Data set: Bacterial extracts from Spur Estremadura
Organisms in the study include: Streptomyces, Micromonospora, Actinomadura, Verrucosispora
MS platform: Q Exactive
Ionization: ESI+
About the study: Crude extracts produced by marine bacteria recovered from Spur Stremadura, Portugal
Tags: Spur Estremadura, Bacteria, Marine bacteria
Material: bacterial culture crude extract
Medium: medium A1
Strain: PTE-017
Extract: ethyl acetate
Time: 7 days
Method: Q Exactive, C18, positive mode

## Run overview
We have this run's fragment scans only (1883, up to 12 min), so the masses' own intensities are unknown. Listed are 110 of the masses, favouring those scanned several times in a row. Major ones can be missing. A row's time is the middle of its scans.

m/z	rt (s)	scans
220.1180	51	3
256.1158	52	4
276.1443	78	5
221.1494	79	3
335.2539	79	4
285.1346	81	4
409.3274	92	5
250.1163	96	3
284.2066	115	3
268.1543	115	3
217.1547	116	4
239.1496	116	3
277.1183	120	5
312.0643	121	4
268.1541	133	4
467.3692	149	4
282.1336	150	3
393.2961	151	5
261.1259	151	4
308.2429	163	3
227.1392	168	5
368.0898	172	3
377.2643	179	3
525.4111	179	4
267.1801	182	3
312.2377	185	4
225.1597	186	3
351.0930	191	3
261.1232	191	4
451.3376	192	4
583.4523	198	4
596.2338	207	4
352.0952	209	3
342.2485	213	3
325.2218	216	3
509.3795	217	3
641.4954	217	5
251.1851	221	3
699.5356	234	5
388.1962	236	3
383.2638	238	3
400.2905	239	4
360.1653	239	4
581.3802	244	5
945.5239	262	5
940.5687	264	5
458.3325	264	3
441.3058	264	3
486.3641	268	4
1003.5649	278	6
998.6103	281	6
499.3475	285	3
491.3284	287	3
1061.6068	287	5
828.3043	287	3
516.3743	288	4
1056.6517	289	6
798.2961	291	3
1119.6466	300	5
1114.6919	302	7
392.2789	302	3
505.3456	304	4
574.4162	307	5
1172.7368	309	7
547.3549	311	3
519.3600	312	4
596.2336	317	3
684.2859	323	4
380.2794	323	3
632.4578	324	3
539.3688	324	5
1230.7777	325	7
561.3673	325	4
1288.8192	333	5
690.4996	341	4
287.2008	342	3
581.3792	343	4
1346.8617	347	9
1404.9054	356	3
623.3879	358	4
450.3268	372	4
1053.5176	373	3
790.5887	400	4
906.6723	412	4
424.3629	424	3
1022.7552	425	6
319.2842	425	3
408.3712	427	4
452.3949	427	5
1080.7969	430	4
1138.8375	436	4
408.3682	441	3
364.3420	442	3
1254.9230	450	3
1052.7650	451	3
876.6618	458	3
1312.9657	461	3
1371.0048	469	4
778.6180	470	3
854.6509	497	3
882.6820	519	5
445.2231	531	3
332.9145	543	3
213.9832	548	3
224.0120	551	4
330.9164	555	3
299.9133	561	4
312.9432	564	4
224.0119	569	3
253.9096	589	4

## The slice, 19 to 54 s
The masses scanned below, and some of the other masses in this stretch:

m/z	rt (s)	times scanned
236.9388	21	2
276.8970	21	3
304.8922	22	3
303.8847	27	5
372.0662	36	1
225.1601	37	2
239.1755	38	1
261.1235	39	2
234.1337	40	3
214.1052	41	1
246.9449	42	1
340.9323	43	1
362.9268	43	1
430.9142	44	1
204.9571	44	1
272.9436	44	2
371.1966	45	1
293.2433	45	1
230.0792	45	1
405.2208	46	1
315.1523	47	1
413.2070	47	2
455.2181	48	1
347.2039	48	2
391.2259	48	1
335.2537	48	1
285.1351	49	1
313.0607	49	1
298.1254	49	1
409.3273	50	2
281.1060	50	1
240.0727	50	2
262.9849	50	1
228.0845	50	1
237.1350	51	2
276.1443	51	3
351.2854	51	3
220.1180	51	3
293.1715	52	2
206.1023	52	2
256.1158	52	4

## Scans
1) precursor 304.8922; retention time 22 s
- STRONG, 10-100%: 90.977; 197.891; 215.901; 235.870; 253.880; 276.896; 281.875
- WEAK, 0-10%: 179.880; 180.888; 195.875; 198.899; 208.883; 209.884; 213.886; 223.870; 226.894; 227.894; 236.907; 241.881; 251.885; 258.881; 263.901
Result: Likely inorganic or metal-containing ion.

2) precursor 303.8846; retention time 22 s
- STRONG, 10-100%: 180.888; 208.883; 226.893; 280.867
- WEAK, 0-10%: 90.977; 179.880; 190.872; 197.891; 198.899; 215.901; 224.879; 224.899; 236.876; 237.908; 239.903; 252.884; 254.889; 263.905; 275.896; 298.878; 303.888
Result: Likely inorganic or metal-containing ion.

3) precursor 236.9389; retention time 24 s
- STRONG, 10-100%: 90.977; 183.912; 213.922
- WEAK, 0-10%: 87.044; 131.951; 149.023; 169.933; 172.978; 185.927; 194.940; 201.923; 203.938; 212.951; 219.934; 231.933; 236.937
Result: Likely inorganic or metal-containing ion.

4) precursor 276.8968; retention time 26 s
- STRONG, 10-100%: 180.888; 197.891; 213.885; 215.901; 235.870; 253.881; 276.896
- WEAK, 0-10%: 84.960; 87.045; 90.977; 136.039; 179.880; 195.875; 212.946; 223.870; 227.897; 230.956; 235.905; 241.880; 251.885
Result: Likely inorganic or metal-containing ion.

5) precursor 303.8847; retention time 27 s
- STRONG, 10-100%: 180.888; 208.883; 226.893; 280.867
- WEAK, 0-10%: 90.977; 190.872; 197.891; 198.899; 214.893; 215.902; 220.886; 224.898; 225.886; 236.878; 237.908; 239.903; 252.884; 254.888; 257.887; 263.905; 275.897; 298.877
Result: Likely inorganic or metal-containing ion.

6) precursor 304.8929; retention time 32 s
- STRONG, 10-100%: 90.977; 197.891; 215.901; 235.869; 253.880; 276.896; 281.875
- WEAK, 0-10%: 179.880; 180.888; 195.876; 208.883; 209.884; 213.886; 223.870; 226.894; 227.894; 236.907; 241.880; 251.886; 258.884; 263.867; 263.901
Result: Likely inorganic or metal-containing ion.

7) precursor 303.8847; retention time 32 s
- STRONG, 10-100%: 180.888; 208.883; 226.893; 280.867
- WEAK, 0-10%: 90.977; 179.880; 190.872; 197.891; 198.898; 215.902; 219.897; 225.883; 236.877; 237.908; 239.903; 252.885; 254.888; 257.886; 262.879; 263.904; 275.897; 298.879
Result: Likely inorganic or metal-containing ion.

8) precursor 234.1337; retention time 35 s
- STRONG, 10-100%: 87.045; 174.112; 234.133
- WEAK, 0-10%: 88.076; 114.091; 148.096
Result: [M+H]+ of C10H19NO5; best candidate, uncertain: 2-[2-acetyloxyethyl(2-hydroxyethyl)amino]ethyl acetate, CC(=O)OCCN(CCO)CCOC(C)=O. Class: Carboxylic acids and derivatives.
Peak assignments:
m/z 87.045 C4H7O2+ loss of C6H13NO3
m/z 174.112 C8H16NO3+ loss of C2H4O2
m/z 234.133 C10H20NO5+ precursor
Possible structures for C10H19NO5 [M+H]+ (probability):
2-[2-acetyloxyethyl(2-hydroxyethyl)amino]ethyl acetate, CC(=O)OCCN(CCO)CCOC(C)=O: 0.64
none of these: 0.36

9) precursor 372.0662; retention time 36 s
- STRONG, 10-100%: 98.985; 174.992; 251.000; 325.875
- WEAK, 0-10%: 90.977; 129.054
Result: Tentative formulas, best first: C9H20NNaO11P+ 0.34.

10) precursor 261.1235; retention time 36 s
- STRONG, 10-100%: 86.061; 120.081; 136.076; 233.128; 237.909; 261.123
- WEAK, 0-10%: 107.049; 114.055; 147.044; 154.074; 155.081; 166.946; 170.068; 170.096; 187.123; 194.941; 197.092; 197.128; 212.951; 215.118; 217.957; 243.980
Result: Likely formula C14H16N2O3 ([M+H]+, ion C14H17N2O3+). Class: Carboxylic acids and derivatives.
Peak assignments:
m/z 86.061 C4H8NO+ loss of C10H9NO2
m/z 107.049 C7H7O+ loss of C7H10N2O2
m/z 114.055 C5H8NO2+ loss of C9H9NO
m/z 120.081 C8H10N+ loss of C6H7NO3
m/z 136.076 C8H10NO+ loss of C6H7NO2
m/z 155.081 C7H11N2O2+ loss of C7H6O
m/z 170.096 C12H12N+ loss of C2H5NO3
m/z 187.123 C12H15N2+ loss of C2H2O3
m/z 197.092 C9H13N2O3+ loss of C5H4
m/z 215.118 C13H15N2O+ loss of CH2O2
m/z 233.128 C13H17N2O2+ loss of CO
m/z 261.123 C14H17N2O3+ precursor
Possible structures for C14H16N2O3 [M+H]+ (probability):
cyclo(-L-Phe-D-6-Hyp), O=C1C(Cc2ccccc2)N=C(O)C2(O)CCCN12: 0.19
cyclo(Phe-4-Hyp), O=C1C(Cc2ccccc2)N=C(O)C2CC(O)CN12: 0.19
3S-hydroxylcyclo(S-Pro-S-Phe), O=C1NC(Cc2ccccc2)C(=O)N2C(O)CCC12: 0.03
none of these: 0.59

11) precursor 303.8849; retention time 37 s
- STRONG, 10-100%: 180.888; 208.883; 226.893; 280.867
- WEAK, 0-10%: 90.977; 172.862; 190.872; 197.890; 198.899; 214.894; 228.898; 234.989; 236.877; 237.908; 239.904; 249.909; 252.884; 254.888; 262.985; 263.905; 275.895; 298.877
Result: Likely inorganic or metal-containing ion.

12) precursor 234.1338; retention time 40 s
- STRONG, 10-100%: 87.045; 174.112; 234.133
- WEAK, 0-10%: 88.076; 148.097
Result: [M+H]+ of C10H19NO5; best candidate, uncertain: 2-[2-acetyloxyethyl(2-hydroxyethyl)amino]ethyl acetate, CC(=O)OCCN(CCO)CCOC(C)=O.
Peak assignments:
m/z 87.045 C4H7O2+ loss of C6H13NO3
m/z 174.112 C8H16NO3+ loss of C2H4O2
m/z 234.133 C10H20NO5+ precursor
Possible structures for C10H19NO5 [M+H]+ (probability):
2-[2-acetyloxyethyl(2-hydroxyethyl)amino]ethyl acetate, CC(=O)OCCN(CCO)CCOC(C)=O: 0.64
none of these: 0.36

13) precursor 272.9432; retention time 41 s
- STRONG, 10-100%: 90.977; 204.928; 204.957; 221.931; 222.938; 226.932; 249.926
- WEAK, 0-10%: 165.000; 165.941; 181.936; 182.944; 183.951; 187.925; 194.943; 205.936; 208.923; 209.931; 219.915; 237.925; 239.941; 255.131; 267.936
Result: Likely inorganic or metal-containing ion.

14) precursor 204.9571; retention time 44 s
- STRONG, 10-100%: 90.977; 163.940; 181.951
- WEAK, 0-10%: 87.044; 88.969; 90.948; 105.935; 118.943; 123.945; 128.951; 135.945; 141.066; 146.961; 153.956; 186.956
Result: Likely inorganic or metal-containing ion.

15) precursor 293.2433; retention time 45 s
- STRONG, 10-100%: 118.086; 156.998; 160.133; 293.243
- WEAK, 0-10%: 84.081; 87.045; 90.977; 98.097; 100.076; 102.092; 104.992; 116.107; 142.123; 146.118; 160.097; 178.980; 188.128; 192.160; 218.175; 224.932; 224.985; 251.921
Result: Tentatively Edetol, CC(O)CN(CCN(CC(C)O)CC(C)O)CC(C)O or a related isomer (C14H32N2O4, [M+H]+).
Peak assignments:
m/z 84.081 C5H10N+
m/z 87.045 C4H7O2+
m/z 102.092 C5H12NO+ loss of C9H21NO3
m/z 118.086 C5H12NO2+ loss of C9H21NO2
m/z 142.123 C8H16NO+
m/z 146.118 C7H16NO2+ loss of C7H17NO2
m/z 160.097 C7H14NO3+
m/z 160.133 C8H18NO2+ loss of C6H15NO2
m/z 192.160 C9H22NO3+ loss of C5H11NO
m/z 218.175 C11H24NO3+ loss of C3H9NO
m/z 293.243 C14H33N2O4+ precursor
Possible structures for C14H32N2O4 [M+H]+ (probability):
Edetol, CC(O)CN(CCN(CC(C)O)CC(C)O)CC(C)O: 0.29
none of these: 0.71

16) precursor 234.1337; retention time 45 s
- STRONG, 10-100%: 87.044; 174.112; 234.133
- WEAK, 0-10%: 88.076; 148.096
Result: [M+H]+ of C10H19NO5; best candidate, uncertain: 2-[2-acetyloxyethyl(2-hydroxyethyl)amino]ethyl acetate, CC(=O)OCCN(CCO)CCOC(C)=O. Class: Carboxylic acids and derivatives.
Peak assignments:
m/z 87.044 C4H7O2+ loss of C6H13NO3
m/z 174.112 C8H16NO3+ loss of C2H4O2
m/z 234.133 C10H20NO5+ precursor
Possible structures for C10H19NO5 [M+H]+ (probability):
2-[2-acetyloxyethyl(2-hydroxyethyl)amino]ethyl acetate, CC(=O)OCCN(CCO)CCOC(C)=O: 0.64
none of these: 0.36

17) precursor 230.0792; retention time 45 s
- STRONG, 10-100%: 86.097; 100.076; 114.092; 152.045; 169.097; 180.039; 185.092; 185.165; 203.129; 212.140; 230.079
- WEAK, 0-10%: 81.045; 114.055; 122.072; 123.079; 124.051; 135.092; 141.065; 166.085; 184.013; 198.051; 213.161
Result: Small ions: 152.045 C6H6N3O2+, 100.076 C5H10NO+, 86.097 C5H12N+.

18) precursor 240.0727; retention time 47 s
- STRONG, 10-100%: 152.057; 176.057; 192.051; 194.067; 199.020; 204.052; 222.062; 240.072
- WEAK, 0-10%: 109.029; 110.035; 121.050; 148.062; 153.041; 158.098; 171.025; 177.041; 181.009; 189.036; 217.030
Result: Likely formula C8H9N5O4 ([M+H]+, ion C8H10N5O4+).
Peak assignments:
m/z 152.057 C5H6N5O+ loss of C3H4O3
m/z 176.057 C7H6N5O+ loss of CH2O2 + H2O
m/z 192.051 C7H6N5O2+ loss of CH4O2
m/z 194.067 C7H8N5O2+ loss of CH2O2
m/z 204.052 C8H6N5O2+ loss of 2 H2O
m/z 222.062 C8H8N5O3+ loss of H2O
m/z 240.072 C8H10N5O4+ precursor
Possible structures for C8H9N5O4 [M+H]+ (probability):
O=C(O)C(CO)Nc1nc(O)c2nc[nH]c2n1 (in silico): 0.11
none of these: 0.89

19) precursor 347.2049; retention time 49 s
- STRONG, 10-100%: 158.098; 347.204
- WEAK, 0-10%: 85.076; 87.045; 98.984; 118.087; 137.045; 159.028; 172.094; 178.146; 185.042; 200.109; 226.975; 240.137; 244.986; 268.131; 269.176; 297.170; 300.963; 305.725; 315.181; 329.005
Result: Small ions: 118.087 C5H12NO2+, 87.045 C4H7O2+.

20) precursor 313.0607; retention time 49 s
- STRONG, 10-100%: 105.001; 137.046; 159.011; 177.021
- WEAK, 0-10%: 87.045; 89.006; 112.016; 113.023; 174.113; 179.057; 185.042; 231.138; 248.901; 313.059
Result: Likely formula C11H12N4O5S ([M+H]+, ion C11H13N4O5S+).
Peak assignments:
m/z 105.001 C3H5O2S+
m/z 137.046 C5H5N4O+ loss of C6H8O4S
m/z 159.011 C6H7O3S+ loss of C5H6N4O2
m/z 177.021 C6H9O4S+ loss of C5H4N4O
m/z 313.059 C11H13N4O5S+ precursor

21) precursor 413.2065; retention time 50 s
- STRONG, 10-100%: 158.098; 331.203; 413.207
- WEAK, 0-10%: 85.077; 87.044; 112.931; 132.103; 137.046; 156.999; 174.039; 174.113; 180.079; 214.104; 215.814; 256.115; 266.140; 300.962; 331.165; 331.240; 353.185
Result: Small ions: 174.113 C8H16NO3+, 87.044 C4H7O2+, 85.077 C4H9N2+.

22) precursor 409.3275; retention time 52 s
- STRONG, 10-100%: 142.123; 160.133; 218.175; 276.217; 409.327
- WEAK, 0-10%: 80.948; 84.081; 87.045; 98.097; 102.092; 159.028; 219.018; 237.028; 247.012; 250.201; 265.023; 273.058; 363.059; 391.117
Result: Likely formula C20H44N2O6 ([M+H]+, ion C20H45N2O6+).
Peak assignments:
m/z 84.081 C5H10N+
m/z 102.092 C5H12NO+
m/z 142.123 C8H16NO+
m/z 160.133 C8H18NO2+
m/z 218.175 C11H24NO3+ loss of C9H21NO3
m/z 276.217 C14H30NO4+ loss of C6H15NO2
m/z 409.327 C20H45N2O6+ precursor
Possible structures for C20H44N2O6 [M+H]+ (probability):
CC(O)COC(C)CN(CCN(CC(C)O)CC(C)OCC(C)O)CC(C)O (in silico): 0.10
none of these: 0.90

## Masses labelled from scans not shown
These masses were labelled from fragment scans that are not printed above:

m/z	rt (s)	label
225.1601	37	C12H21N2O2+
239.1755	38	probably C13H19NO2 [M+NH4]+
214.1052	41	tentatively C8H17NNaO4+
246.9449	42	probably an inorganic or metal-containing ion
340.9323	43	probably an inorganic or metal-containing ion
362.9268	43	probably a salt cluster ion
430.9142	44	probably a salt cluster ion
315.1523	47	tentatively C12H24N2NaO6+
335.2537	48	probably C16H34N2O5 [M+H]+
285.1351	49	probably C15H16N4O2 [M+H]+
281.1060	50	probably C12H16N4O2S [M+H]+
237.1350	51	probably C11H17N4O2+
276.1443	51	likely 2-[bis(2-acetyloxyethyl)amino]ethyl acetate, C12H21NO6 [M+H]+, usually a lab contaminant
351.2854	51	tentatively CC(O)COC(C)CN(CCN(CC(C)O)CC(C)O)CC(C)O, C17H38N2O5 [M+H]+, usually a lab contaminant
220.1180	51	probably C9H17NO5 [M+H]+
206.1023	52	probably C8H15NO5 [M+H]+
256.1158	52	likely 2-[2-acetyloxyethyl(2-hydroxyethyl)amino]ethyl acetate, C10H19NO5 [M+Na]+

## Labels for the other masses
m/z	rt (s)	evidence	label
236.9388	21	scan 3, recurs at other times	probably an inorganic or metal-containing ion (perhaps background, or a peak's tail)
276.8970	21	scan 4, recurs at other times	probably an inorganic or metal-containing ion (perhaps background, or a peak's tail)
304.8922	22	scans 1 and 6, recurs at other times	probably an inorganic or metal-containing ion (perhaps background, or a peak's tail)
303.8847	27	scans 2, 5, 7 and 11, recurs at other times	probably an inorganic or metal-containing ion (perhaps background, or a peak's tail)
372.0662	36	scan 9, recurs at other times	unknown (perhaps background, or a peak's tail)
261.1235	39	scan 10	probably C14H16N2O3 [M+H]+
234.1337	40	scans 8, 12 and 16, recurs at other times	tentatively 2-[2-acetyloxyethyl(2-hydroxyethyl)amino]ethyl acetate, C10H19NO5 [M+H]+ (perhaps background, or a peak's tail)
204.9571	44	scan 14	probably an inorganic or metal-containing ion
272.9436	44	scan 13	probably an inorganic or metal-containing ion
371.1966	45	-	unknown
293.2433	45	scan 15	tentatively Edetol or an isomer, C14H32N2O4 [M+H]+, usually a lab contaminant
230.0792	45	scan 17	unknown
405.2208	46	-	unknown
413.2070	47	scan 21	unknown
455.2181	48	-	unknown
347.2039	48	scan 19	unknown
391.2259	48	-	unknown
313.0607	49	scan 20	probably C11H12N4O5S [M+H]+
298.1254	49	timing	probably [M+Na]+ of the molecule that gives 276.1443 (likely 2-[bis(2-acetyloxyethyl)amino]ethyl acetate), usually a lab contaminant
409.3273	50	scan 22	probably C20H44N2O6 [M+H]+
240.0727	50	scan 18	probably C8H9N5O4 [M+H]+
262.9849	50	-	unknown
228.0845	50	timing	probably [M+Na]+ of the molecule that gives 206.1023 (C8H15NO5)
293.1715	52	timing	probably [M+NH4]+ of the molecule that gives 276.1443 (likely 2-[bis(2-acetyloxyethyl)amino]ethyl acetate), usually a lab contaminant

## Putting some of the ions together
- At 51 s, 3 masses probably come from one molecule, likely 2-[bis(2-acetyloxyethyl)amino]ethyl acetate (C12H21NO6), usually a lab contaminant: 276.1443 [M+H]+, 298.1254 [M+Na]+ and 293.1715 [M+NH4]+.
- At 52 s, 2 masses probably come from one molecule, C8H15NO5: 206.1023 [M+H]+ and 228.0845 [M+Na]+.